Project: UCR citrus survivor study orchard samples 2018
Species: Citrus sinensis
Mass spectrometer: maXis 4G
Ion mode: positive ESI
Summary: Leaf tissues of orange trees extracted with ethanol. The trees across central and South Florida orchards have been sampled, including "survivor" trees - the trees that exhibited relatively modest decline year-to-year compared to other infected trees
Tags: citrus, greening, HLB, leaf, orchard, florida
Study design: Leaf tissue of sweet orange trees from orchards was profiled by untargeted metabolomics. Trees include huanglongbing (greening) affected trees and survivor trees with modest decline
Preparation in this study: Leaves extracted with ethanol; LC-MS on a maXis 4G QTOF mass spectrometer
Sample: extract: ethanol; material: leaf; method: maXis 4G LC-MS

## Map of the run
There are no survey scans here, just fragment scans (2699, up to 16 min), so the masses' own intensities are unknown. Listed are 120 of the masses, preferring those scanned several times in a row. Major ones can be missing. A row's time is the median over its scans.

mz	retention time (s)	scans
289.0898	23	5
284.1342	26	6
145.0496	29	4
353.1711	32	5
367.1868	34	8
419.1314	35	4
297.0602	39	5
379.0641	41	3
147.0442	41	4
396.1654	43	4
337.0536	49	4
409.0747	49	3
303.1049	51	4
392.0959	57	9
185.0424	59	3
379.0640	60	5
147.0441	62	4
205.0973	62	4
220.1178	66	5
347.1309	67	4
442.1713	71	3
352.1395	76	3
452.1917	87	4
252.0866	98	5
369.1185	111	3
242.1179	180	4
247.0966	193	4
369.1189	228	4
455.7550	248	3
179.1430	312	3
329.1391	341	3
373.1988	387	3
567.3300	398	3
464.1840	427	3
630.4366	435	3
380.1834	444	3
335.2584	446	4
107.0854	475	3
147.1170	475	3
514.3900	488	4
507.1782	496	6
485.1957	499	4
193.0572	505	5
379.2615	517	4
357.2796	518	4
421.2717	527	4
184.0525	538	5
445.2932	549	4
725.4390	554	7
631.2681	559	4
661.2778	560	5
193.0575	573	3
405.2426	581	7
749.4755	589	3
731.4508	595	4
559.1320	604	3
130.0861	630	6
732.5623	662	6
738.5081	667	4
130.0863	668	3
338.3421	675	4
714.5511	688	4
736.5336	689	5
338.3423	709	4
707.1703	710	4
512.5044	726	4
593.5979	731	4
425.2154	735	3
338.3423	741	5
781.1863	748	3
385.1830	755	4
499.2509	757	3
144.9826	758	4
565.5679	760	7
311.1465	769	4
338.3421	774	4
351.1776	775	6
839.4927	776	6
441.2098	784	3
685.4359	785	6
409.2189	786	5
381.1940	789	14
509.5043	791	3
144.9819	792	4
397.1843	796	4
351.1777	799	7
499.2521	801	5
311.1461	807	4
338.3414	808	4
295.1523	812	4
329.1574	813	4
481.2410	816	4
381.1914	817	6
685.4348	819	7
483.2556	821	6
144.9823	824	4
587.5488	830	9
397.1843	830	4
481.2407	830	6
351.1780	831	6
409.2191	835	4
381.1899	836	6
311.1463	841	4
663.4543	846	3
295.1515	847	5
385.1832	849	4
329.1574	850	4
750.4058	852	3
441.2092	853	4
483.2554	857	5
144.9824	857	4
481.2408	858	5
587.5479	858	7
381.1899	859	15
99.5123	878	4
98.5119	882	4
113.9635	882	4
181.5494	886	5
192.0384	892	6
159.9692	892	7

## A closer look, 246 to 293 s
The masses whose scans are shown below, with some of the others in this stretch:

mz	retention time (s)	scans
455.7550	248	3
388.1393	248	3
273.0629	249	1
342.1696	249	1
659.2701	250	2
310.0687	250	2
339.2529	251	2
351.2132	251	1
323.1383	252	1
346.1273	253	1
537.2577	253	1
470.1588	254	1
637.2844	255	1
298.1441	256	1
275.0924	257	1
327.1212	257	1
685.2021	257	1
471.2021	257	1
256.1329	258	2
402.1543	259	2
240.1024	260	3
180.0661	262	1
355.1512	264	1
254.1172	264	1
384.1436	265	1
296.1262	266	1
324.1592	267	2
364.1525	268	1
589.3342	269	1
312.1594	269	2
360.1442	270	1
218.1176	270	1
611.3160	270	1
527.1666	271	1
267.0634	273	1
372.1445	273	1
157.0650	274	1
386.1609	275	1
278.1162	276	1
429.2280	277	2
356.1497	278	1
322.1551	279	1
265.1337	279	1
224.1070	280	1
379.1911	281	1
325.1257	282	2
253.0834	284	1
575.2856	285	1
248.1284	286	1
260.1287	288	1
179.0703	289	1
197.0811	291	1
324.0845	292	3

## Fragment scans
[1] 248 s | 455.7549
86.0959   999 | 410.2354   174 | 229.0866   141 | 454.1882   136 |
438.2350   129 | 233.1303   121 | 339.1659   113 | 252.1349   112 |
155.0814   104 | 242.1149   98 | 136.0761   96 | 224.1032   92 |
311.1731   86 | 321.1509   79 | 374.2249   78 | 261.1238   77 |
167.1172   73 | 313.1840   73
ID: Fragments with one fitting formula: 136.0761 C8H10NO+, 86.0959 C5H12N+. Possible markers: 86.0959 (leucine or isoleucine immonium).

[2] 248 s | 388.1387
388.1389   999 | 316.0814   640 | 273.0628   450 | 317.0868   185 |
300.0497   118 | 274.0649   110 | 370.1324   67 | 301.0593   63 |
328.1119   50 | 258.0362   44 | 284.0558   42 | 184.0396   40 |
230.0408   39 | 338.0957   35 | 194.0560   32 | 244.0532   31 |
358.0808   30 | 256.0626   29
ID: Likely formula C20H21NO7 ([M+H]+, ion C20H22NO7+). Confidence 0.72. Likely class: Quinolines and derivatives.
Peak assignments:
  m/z 184.0396 C11H6NO2+
  m/z 273.0628 C14H11NO5+•
  m/z 284.0558 C15H10NO5+
  m/z 300.0497 C15H10NO6+
  m/z 316.0814 C16H14NO6+
  m/z 388.1389 precursor
Chance of each structure for C20H21NO7 [M+H]+:
  Dihydroxycitracridone I, COc1c(O)ccc2c(=O)c3c(O)cc4c(c3n(C)c12)C(O)C(O)C(C)(C)O4: 0.32
  other: 0.68

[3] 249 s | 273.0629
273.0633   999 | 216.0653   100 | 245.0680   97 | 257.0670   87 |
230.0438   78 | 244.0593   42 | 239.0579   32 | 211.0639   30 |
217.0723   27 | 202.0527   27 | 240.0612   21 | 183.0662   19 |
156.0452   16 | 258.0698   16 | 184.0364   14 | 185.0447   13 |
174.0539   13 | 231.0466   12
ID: Mass differences fit CO to 245.0680. Ranked ion formulas (unconfirmed): C12H9N4O4+, score 0.09.

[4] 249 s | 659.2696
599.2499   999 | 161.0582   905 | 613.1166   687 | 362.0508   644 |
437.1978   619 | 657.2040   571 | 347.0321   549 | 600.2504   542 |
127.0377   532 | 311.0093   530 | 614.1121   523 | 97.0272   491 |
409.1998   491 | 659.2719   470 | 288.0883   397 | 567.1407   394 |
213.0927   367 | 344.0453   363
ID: Mass differences fit C2H4O2 to 599.2499.

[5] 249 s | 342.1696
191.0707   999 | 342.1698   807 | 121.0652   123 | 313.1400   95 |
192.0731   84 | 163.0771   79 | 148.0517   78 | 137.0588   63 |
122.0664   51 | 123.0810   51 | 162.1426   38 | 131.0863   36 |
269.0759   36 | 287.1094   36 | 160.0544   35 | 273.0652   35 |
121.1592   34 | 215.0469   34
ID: Composition C20H24NO4+; not identified further. Confidence 1.00.
Peak assignments:
  m/z 121.0652 C8H9O+
  m/z 123.0810 C8H11O+
  m/z 191.0707 C11H11O3+
  m/z 342.1698 precursor

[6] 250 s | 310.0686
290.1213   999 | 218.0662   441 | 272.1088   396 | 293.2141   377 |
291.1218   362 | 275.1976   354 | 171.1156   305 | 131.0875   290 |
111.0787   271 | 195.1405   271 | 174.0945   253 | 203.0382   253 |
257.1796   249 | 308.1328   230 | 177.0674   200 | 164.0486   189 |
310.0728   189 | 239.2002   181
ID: Composition C15H13NNaO5+; not identified further. This ion alone may not settle the call. Much of the strong signal is not assigned to this ion.

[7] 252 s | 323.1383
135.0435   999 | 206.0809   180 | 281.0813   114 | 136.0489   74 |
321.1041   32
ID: Likely formula C19H18N2O3 ([M+H]+, ion C19H19N2O3+). Confidence 0.87.
Peak assignments:
  m/z 135.0435 C8H7O2+
  m/z 206.0809 C11H12NO3+

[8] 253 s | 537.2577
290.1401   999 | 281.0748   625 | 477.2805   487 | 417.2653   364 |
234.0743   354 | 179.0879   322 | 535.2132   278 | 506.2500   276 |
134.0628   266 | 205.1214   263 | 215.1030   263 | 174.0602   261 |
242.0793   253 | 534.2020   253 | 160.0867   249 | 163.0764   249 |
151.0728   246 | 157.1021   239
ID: Fragments with one fitting formula: 160.0867 C9H10N3+.

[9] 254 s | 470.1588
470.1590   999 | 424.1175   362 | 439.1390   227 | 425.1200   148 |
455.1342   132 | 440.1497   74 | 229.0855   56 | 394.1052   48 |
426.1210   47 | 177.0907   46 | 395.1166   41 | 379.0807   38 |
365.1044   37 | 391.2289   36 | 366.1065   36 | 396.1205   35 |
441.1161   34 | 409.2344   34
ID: Mass differences fit CH2O to 440.1497, C2H6O to 424.1175.

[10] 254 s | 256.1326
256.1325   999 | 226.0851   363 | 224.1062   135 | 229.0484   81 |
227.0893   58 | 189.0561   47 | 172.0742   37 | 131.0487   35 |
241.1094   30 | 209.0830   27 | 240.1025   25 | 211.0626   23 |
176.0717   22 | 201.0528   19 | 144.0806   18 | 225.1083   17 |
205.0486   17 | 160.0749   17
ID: Composition C16H18NO2+; not identified further.

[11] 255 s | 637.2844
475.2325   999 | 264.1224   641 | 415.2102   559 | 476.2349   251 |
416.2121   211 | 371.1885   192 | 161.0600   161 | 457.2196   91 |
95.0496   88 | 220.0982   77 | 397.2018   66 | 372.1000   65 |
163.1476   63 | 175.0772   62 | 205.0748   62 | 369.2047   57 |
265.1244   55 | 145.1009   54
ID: Mass differences fit C6H10O5 to 475.2325. Fragments with one fitting formula: 163.1476 C12H19+, 145.1009 C11H13+, 95.0496 C6H7O+.

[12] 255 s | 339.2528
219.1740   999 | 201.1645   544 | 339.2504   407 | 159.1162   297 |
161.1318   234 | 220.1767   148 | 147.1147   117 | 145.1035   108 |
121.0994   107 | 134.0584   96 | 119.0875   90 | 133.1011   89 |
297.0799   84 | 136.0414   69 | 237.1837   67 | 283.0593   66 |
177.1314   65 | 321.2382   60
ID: Ion formula probably C20H35O4+. This scan alone may not settle the call. Confidence 0.90.
Peak assignments:
  m/z 133.1011 C10H13+
  m/z 159.1162 C12H15+
  m/z 161.1318 C12H17+
  m/z 219.1740 C15H23O+
  m/z 339.2504 precursor

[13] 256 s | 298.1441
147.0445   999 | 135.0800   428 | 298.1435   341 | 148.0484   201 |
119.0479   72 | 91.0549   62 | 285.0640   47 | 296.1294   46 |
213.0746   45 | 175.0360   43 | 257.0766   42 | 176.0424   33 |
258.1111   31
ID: Ranked ion formulas (unconfirmed): C18H20NO3+, score 0.83. The first would be C18H19NO3 as [M+H]+. Assuming C18H20NO3+: fragment formulas: 147.0445 C9H7O2+, 135.0800 C9H11O+, 91.0549 C7H7+.

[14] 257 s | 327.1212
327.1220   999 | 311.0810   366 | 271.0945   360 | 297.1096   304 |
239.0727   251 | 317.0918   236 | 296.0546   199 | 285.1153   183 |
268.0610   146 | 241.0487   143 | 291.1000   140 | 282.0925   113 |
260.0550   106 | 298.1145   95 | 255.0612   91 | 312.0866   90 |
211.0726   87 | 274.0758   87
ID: Ion formula probably C17H20NaO5+. This scan alone may not settle the call.

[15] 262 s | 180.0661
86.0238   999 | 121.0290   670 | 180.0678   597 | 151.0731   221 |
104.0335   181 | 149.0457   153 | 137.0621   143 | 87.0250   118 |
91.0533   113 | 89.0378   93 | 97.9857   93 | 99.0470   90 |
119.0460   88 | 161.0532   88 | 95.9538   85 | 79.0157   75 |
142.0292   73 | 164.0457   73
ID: Likely formula C9H9NO3 ([M+H]+, ion C9H10NO3+). Confidence 0.81.
Peak assignments:
  m/z 86.0238 C3H4NO2+
  m/z 89.0378 C7H5+
  m/z 91.0533 C7H7+
  m/z 104.0335 C3H6NO3+
  m/z 121.0290 C7H5O2+

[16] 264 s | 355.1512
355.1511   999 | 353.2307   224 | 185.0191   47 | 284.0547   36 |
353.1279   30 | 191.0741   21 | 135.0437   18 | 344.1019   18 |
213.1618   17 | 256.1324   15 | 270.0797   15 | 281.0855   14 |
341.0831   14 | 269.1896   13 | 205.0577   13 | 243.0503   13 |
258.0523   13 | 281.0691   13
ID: Composition C19H24NaO5+; not identified further. This ion alone may not settle the call.

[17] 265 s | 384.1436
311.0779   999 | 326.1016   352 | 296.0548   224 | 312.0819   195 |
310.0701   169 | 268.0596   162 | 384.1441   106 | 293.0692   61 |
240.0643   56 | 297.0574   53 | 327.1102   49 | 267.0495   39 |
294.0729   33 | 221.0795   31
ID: Likely formula C21H21NO6 ([M+H]+, ion C21H22NO6+). Confidence 0.74.
Peak assignments:
  m/z 268.0596 C15H10NO4+
  m/z 296.0548 C16H10NO5+
  m/z 310.0701 C17H12NO5+
  m/z 311.0779 C17H13NO5+•
  m/z 326.1016 C18H16NO5+
  m/z 384.1441 precursor

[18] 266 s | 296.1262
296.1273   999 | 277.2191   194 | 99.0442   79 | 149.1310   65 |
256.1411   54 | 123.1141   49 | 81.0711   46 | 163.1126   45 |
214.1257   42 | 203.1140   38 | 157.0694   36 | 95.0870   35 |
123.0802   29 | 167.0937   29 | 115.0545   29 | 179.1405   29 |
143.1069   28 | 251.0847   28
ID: Composition C16H19NNaO3+; not identified further. This ion alone may not settle the call.

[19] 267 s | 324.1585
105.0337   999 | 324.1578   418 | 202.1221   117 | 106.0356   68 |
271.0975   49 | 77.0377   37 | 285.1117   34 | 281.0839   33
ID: Ion formula probably C20H22NO3+. This scan alone may not settle the call. Confidence 0.69.
Peak assignments:
  m/z 105.0337 C7H5O+
  m/z 202.1221 C13H16NO+
  m/z 324.1578 precursor

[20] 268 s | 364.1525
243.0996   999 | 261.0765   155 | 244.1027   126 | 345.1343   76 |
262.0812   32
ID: Ion formula probably C20H23NNaO4+. This scan alone may not settle the call. Confidence 0.85.
Peak assignments:
  m/z 243.0996 C13H16NaO3+
  m/z 261.0765 C15H12NNaO2+•

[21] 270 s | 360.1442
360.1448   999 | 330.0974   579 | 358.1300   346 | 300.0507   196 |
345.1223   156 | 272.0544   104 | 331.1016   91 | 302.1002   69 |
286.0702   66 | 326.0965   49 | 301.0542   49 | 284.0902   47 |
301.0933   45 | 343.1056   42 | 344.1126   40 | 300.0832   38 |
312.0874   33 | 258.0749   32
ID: Likely formula C19H21NO6 ([M+H]+, ion C19H22NO6+). Confidence 0.89.
Peak assignments:
  m/z 258.0749 C14H12NO4+
  m/z 272.0544 C14H10NO5+
  m/z 286.0702 C15H12NO5+
  m/z 312.0874 C17H14NO5+
  m/z 330.0974 C17H16NO6+
  m/z 344.1126 C18H18NO6+
  m/z 345.1223 C18H19NO6+•
  m/z 360.1448 precursor

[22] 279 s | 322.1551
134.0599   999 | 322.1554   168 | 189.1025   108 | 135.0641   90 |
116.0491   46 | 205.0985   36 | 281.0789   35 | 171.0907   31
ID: Likely formula C19H19N3O2 ([M+H]+, ion C19H20N3O2+). This scan alone may not settle the call. Confidence 0.78.
Peak assignments:
  m/z 116.0491 C8H6N+
  m/z 134.0599 C8H8NO+
  m/z 189.1025 C11H13N2O+
  m/z 322.1554 precursor

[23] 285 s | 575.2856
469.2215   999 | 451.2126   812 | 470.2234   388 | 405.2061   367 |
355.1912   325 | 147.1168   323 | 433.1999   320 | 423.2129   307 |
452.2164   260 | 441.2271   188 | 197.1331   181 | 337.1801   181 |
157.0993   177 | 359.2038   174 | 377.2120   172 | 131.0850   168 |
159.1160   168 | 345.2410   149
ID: Fragments with one fitting formula: 147.1168 C11H15+, 131.0850 C10H11+.

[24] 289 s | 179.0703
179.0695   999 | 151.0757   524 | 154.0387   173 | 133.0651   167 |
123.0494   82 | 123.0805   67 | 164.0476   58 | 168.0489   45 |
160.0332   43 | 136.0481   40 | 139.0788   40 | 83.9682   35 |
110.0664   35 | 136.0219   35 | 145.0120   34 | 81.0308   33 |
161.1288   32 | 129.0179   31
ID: Likely formula C10H10O3 ([M+H]+, ion C10H11O3+). Confidence 0.84.
Peak assignments:
  m/z 123.0805 C8H11O+
  m/z 133.0651 C9H9O+
  m/z 151.0757 C9H11O2+
  m/z 164.0476 C9H8O3+•
  m/z 179.0695 precursor

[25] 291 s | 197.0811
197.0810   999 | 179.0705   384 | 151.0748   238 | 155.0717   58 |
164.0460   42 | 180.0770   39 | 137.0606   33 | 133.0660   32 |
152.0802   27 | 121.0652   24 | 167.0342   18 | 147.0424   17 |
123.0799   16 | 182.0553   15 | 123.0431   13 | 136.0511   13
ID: [M+H]+, C10H12O4, COc1cc(O)c(C(C)=O)c(OC)c1, Xanthoxylin [level 2].
Peak assignments:
  m/z 121.0652 C8H9O+
  m/z 123.0799 C8H11O+
  m/z 137.0606 C8H9O2+
  m/z 151.0748 C9H11O2+
  m/z 164.0460 C9H8O3+•
  m/z 179.0705 C10H11O3+
  m/z 197.0810 precursor

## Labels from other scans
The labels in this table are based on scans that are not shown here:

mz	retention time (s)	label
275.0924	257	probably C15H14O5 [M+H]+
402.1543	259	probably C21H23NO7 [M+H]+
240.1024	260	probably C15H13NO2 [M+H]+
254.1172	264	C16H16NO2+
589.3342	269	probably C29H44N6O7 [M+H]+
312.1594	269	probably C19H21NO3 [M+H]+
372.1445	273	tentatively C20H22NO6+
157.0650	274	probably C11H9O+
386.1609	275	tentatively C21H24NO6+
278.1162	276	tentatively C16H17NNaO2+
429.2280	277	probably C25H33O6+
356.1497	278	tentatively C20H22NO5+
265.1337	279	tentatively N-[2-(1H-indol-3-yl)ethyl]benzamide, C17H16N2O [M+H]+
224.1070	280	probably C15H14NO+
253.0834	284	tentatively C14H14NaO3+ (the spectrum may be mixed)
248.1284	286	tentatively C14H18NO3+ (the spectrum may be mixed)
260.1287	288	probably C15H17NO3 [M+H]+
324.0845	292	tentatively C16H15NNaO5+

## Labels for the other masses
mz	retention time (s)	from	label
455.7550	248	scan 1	no label
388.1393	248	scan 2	probably C20H21NO7 [M+H]+
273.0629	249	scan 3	no label
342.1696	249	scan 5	C20H24NO4+
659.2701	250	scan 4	no label
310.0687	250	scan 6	probably C15H13NNaO5+ (the spectrum may be mixed)
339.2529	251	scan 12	tentatively C20H35O4+
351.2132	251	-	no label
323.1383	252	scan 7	probably C19H18N2O3 [M+H]+
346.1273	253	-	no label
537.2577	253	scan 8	no label
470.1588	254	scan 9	no label
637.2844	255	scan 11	no label
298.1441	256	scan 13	no label
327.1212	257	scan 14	tentatively C17H20NaO5+
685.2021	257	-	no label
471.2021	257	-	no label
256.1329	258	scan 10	probably C16H18NO2+
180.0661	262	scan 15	probably C9H9NO3 [M+H]+
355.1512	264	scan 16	probably C19H24NaO5+
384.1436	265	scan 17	probably C21H21NO6 [M+H]+
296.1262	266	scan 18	probably C16H19NNaO3+
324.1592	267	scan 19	tentatively C20H22NO3+
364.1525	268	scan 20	tentatively C20H23NNaO4+
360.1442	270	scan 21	probably C19H21NO6 [M+H]+
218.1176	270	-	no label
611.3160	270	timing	probably [M+Na]+ of the molecule that gives 589.3342 (C29H44N6O7)
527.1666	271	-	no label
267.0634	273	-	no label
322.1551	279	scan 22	probably C19H19N3O2 [M+H]+
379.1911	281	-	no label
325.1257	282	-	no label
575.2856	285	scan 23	no label
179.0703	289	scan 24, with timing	probably [M+H-H2O]+ of the molecule that gives 197.0811 (putatively Xanthoxylin)
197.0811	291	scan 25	putatively Xanthoxylin, C10H12O4 [M+H]+

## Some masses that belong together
- At 269 s, 2 masses probably come from one molecule, C29H44N6O7: 589.3342 [M+H]+ and 611.3160 [M+Na]+.
- At 291 s, 2 masses probably come from one molecule, putatively Xanthoxylin (C10H12O4): 197.0811 [M+H]+ and 179.0703 [M+H-H2O]+.